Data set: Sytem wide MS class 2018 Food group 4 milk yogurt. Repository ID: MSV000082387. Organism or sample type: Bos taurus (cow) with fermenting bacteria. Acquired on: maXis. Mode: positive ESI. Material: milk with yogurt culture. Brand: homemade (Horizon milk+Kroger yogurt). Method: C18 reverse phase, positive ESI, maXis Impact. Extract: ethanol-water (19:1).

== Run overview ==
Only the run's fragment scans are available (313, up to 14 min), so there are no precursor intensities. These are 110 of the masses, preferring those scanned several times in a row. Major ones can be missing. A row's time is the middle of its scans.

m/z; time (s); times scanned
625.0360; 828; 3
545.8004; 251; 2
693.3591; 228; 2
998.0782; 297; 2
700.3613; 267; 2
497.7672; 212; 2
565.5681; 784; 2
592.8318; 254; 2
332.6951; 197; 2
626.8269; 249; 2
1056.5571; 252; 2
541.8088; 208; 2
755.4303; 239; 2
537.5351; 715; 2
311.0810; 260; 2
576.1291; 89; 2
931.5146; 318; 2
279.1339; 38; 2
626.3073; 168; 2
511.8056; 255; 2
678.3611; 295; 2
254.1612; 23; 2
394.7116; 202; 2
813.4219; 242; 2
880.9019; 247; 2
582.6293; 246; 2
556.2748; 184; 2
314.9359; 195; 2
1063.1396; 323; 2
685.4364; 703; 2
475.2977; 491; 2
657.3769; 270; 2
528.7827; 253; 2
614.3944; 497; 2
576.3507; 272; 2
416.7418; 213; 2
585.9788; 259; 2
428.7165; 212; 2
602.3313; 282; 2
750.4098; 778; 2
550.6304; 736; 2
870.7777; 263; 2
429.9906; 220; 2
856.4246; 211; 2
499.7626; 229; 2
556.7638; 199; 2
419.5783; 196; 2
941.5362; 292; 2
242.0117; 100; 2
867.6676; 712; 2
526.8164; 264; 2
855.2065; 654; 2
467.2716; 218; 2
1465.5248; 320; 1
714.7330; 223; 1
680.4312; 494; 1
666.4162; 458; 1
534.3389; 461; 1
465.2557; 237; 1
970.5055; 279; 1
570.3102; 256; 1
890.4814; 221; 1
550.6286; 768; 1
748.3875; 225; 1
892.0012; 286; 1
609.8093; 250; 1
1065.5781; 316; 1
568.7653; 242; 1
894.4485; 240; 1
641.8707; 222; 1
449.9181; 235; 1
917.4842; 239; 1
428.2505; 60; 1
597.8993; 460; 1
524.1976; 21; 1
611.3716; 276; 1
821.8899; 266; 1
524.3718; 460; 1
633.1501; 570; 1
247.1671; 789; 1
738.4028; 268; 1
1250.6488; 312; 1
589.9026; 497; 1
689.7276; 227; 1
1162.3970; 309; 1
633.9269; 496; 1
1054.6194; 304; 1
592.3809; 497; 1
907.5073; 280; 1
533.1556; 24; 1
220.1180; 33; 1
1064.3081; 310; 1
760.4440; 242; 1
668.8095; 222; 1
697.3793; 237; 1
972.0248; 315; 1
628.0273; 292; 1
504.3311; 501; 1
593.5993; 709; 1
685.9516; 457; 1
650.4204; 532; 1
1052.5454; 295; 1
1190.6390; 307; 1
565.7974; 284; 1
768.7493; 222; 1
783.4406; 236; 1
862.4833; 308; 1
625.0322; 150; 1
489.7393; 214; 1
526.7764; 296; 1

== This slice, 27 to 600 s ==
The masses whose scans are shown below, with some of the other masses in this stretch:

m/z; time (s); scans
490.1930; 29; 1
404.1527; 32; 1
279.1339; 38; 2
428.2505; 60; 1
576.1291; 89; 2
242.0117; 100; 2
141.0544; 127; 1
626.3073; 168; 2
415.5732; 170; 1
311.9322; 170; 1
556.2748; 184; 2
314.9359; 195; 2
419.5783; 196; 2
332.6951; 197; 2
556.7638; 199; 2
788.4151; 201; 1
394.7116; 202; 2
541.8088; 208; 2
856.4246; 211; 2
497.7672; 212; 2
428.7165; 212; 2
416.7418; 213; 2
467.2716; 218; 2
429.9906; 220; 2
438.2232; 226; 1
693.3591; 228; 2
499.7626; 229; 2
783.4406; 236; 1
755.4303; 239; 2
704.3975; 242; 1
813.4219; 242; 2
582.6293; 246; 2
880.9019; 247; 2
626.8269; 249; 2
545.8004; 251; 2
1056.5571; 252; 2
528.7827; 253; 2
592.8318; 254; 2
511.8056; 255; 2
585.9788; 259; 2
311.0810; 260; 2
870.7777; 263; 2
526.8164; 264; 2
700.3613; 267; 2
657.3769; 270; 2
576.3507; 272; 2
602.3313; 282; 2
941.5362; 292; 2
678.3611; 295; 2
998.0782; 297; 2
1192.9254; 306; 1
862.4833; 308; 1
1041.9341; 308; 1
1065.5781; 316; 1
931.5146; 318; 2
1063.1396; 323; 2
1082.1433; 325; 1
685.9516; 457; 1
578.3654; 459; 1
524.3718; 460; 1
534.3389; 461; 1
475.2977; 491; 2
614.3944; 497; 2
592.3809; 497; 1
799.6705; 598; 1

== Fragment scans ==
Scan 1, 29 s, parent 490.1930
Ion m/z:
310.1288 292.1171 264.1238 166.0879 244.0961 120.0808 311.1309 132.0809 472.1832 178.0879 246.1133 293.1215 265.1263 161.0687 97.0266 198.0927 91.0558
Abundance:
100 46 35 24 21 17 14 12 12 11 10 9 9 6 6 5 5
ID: Likely formula C21H31NO12 ([M+H]+, ion C21H32NO12+). Class: Carboxylic acids and derivatives.
Ranked candidates for C21H31NO12 [M+H]+:
  O=C(O)C(Cc1ccccc1)NCC1(O)OCC(O)C(OC2OC(CO)C(O)C(O)C2O)C1O (24%)
  O=C(O)C(Cc1ccccc1)NCC1(O)OC(CO)C(OC2OC(CO)C(O)C(O)C2O)C1O (in silico) (6%)
  something else (70%)
Fragment ions:
  472.1832 C21H30NO11+ (loss of H2O)
  310.1288 C15H20NO6+
  292.1171 C15H18NO5+
  264.1238 C14H18NO4+
  246.1133 C14H16NO3+
  244.0961 C14H14NO3+
  132.0809 C9H10N+
  120.0808 C8H10N+

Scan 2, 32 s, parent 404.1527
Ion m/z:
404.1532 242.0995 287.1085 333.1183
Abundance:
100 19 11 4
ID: Likely formula C15H27NO10 ([M+Na]+, ion C15H27NNaO10+).
Ranked candidates for C15H27NO10 [M+Na]+:
  CC(C)(COC1OC(CO)C(O)C(O)C1O)C(O)C(=O)NCCC(=O)O (19%)
  something else (81%)
Fragment ions:
  404.1532 precursor
  333.1183 C14H21O9+
  242.0995 C9H17NNaO5+

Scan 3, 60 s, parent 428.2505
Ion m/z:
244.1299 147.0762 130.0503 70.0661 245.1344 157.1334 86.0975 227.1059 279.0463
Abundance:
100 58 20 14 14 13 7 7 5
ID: Likely formula C19H33N5O6 ([M+H]+, ion C19H34N5O6+). Class: Polypeptides.
Ranked candidates for C19H33N5O6 [M+H]+:
  CCC(C)C(NC(=O)C(C)N)C(=O)N1CCCC1C(=O)NC(CCC(N)=O)C(=O)O (in silico) (10%)
  CC(C)CC(NC(=O)C(C)N)C(=O)N1CCCC1C(=O)NC(CCC(N)=O)C(=O)O (in silico) (7%)
  something else (83%)
Fragment ions:
  244.1299 C10H18N3O4+
  157.1334 C8H17N2O+
  147.0762 C5H11N2O3+
  130.0503 C5H8NO3+
  86.0975 C5H12N+
  70.0661 C4H8N+

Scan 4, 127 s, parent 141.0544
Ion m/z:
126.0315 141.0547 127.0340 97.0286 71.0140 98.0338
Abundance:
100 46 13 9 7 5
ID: Likely formula C7H8O3 ([M+H]+, ion C7H9O3+). Class: Pyrans.
Ranked candidates for C7H8O3 [M+H]+:
  Ethyl maltol, CCc1occc(=O)c1O (47%)
  3-Methoxy-2-methyl-4H-pyran-4-one, COc1c(C)occc1=O (14%)
  3-ethyl-5-hydroxypyran-4-one, CCc1cocc(O)c1=O (10%)
  something else (29%)
Fragment ions:
  141.0547 precursor
  126.0315 C6H6O3+•
  97.0286 C5H5O2+ (loss of C2H4O)

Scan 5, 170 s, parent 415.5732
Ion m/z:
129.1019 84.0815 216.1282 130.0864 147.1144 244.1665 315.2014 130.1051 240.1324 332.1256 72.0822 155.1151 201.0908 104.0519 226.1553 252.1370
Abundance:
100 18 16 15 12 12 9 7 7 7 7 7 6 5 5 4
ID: Low-mass fragments fit 130.0864 C6H12NO2+, 84.0815 C5H10N+.

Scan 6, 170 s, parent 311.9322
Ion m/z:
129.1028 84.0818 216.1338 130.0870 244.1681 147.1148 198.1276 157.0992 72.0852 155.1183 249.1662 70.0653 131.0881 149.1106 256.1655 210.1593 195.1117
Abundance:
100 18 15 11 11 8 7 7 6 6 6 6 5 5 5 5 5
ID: Low-mass fragments fit 70.0653 C4H8N+.

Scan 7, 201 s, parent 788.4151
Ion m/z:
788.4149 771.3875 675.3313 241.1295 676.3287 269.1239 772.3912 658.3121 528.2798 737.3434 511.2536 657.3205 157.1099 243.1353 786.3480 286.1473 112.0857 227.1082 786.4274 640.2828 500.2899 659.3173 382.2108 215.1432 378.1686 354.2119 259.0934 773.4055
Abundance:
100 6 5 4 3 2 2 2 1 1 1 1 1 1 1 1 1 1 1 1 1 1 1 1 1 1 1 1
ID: Ion formula probably C33H58N9O13+.
Fragment ions:
  788.4149 precursor
  771.3875 C33H55N8O13+ (loss of NH3)
  675.3313 C27H47N8O12+
  657.3205 C27H45N8O11+
  640.2828 C28H42N5O12+
  354.2119 C15H32NO8+
  215.1432 C15H19O+

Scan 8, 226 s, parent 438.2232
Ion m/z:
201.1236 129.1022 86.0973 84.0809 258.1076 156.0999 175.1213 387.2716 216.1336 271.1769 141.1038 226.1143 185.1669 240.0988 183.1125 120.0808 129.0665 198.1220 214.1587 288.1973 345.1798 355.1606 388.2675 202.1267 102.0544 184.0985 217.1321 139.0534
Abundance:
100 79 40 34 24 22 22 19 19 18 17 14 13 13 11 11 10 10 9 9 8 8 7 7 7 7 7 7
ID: Low-mass fragments fit 120.0808 C8H10N+, 102.0544 C4H8NO2+, 86.0973 C5H12N+, 84.0809 C5H10N+.

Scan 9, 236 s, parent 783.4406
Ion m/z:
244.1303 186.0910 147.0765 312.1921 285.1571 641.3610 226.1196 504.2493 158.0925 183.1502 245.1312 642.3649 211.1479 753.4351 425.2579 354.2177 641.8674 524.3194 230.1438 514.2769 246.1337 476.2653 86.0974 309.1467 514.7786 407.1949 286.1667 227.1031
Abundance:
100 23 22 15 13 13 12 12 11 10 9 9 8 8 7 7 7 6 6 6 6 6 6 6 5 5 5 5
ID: Low-mass fragments fit 158.0925 C6H12N3O2+, 147.0765 C5H11N2O3+.

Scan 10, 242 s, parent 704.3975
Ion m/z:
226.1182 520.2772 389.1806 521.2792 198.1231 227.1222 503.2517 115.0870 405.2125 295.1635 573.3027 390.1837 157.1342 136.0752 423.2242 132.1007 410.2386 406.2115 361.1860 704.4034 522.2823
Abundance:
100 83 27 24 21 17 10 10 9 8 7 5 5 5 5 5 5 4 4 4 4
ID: Likely formula C34H53N7O9 ([M+H]+, ion C34H54N7O9+). Class: Polypeptides.
Fragment ions:
  704.4034 precursor
  573.3027 C28H41N6O7+
  520.2772 C25H38N5O7+
  503.2517 C25H35N4O7+
  423.2242 C20H31N4O6+
  389.1806 C18H29O9+
  226.1182 C10H16N3O3+
  198.1231 C9H16N3O2+
  157.1342 C8H17N2O+
  136.0752 C8H10NO+
  115.0870 C5H11N2O+

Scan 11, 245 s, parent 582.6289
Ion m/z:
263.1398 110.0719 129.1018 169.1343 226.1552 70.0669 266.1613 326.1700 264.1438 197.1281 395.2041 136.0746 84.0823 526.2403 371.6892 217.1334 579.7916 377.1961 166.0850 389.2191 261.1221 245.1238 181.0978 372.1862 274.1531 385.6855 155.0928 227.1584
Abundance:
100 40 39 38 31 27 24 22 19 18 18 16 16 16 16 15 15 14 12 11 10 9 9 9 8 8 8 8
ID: Low-mass fragments fit 169.1343 C9H17N2O+, 155.0928 C6H11N4O+.

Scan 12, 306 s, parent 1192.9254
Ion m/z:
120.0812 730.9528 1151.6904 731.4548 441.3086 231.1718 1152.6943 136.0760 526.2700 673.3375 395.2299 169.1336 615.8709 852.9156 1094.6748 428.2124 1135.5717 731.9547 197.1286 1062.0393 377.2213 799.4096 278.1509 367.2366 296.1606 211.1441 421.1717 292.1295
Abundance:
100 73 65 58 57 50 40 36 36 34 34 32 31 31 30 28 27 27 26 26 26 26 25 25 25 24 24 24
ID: Low-mass fragments fit 136.0760 C8H10NO+, 120.0812 C8H10N+.

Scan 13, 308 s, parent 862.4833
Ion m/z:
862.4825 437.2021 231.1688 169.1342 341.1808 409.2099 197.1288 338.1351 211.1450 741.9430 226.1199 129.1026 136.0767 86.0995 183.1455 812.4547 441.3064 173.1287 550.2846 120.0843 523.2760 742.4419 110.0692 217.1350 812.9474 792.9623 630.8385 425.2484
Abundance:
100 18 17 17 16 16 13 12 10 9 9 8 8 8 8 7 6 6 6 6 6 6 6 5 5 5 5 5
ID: Low-mass fragments fit 169.1342 C9H17N2O+, 129.1026 C6H13N2O+.

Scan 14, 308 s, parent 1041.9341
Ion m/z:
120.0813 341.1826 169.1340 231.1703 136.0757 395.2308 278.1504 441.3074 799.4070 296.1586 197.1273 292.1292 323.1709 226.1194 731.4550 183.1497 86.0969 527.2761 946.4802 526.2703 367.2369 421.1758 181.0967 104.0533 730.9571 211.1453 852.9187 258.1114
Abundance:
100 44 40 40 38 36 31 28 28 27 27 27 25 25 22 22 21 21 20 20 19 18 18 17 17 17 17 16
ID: Low-mass fragments fit 169.1340 C9H17N2O+, 120.0813 C8H10N+, 86.0969 C5H12N+.

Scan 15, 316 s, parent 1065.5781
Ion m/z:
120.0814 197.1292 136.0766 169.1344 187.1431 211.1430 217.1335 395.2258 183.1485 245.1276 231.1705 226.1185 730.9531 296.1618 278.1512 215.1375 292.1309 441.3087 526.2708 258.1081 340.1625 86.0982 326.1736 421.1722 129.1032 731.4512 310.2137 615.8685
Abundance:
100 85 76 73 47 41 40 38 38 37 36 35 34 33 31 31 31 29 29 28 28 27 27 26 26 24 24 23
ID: Low-mass fragments fit 169.1344 C9H17N2O+, 136.0766 C8H10NO+, 120.0814 C8H10N+.

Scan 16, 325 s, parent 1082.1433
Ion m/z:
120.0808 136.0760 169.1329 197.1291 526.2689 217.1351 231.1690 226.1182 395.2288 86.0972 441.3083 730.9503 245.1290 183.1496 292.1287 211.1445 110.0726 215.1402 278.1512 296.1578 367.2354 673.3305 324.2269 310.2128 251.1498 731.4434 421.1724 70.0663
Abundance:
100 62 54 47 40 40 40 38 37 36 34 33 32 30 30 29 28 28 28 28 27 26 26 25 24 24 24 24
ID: Low-mass fragments fit 136.0760 C8H10NO+, 120.0808 C8H10N+, 86.0972 C5H12N+.

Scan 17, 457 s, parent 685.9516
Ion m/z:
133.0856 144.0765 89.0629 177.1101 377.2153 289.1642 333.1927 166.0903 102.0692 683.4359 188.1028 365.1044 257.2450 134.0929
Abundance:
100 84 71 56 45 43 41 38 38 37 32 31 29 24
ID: C20H13BrF3KN7O10+ fits the precursor's mass; [M+K]+ of C20H13BrF3N7O10. Structure not assigned.
Fragment ions:
  144.0765 C5H10N3O2+

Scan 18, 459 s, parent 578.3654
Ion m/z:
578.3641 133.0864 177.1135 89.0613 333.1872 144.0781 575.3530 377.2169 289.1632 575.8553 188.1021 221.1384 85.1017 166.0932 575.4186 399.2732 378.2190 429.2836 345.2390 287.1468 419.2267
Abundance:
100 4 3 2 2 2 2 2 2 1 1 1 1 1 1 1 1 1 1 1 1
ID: Low-mass fragments fit 133.0864 C6H13O3+, 85.1017 C6H13+.

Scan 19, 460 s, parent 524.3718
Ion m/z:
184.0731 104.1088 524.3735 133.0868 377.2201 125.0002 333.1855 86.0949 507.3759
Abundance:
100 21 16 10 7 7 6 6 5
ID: Composition C26H55NO7P+; not identified further. Class: Glycerophospholipids.
Fragment ions:
  524.3735 precursor
  184.0731 C5H15NO4P+
  125.0002 C2H6O4P+

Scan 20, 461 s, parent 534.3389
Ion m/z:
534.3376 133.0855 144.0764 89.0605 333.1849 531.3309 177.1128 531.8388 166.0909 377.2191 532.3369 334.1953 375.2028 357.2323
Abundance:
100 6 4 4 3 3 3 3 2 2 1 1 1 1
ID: Low-mass fragments fit 144.0764 C5H10N3O2+, 89.0605 C4H9O2+.

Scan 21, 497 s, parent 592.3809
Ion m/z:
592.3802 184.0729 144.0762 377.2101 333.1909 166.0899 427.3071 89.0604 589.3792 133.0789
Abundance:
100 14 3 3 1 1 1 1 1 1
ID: Low-mass fragments fit 144.0762 C5H10N3O2+, 89.0604 C4H9O2+.

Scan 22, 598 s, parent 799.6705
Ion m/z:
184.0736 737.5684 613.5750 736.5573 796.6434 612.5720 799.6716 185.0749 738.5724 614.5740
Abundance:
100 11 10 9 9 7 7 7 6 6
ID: Fragments are those of a sphingomyelin. Mass fits SM 41:2;O2, C46H91N2O6P, as [M+H]+.
Fragment ions:
  799.6716 precursor
  184.0736 C5H15NO4P+

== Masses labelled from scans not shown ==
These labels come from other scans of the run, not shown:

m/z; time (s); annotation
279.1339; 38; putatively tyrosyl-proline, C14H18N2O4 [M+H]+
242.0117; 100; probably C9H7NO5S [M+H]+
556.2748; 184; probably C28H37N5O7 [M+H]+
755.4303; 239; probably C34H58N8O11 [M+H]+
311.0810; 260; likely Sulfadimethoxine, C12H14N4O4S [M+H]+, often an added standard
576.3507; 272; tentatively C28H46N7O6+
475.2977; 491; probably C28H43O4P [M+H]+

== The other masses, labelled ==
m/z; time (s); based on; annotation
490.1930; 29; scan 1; probably C21H31NO12 [M+H]+
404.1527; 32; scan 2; probably C15H27NO10 [M+Na]+
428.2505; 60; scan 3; probably C19H33N5O6 [M+H]+
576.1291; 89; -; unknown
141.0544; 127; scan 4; probably C7H8O3 [M+H]+
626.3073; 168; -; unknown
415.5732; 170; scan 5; unknown
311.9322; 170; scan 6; unknown
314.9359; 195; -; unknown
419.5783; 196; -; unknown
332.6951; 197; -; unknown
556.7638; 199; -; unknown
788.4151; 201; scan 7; tentatively C33H58N9O13+
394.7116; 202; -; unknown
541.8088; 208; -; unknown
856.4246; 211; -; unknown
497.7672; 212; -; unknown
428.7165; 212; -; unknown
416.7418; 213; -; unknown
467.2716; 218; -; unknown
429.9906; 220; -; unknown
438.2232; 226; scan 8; unknown
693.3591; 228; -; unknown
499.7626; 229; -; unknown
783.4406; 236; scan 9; unknown
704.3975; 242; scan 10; probably C34H53N7O9 [M+H]+
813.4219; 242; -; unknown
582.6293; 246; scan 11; unknown
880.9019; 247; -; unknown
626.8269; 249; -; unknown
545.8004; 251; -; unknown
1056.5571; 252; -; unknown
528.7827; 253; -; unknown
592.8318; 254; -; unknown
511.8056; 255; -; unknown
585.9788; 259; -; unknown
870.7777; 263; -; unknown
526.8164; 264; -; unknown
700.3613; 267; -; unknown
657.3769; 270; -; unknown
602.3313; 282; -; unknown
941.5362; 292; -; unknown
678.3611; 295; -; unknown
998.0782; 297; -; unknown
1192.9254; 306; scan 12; unknown
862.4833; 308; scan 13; unknown
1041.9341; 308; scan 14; unknown
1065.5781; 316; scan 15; unknown
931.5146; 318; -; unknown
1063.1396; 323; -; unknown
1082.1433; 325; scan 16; unknown
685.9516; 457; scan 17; probably C20H13BrF3N7O10 [M+K]+
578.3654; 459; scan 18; unknown
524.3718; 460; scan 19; C26H55NO7P+
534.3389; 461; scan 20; unknown
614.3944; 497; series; probably an ethoxylated polymer, in a series 44.026 Da apart in neutral mass
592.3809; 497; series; probably an ethoxylated polymer, in a series 44.026 Da apart in neutral mass
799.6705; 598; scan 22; SM 41:2;O2, C46H91N2O6P [M+H]+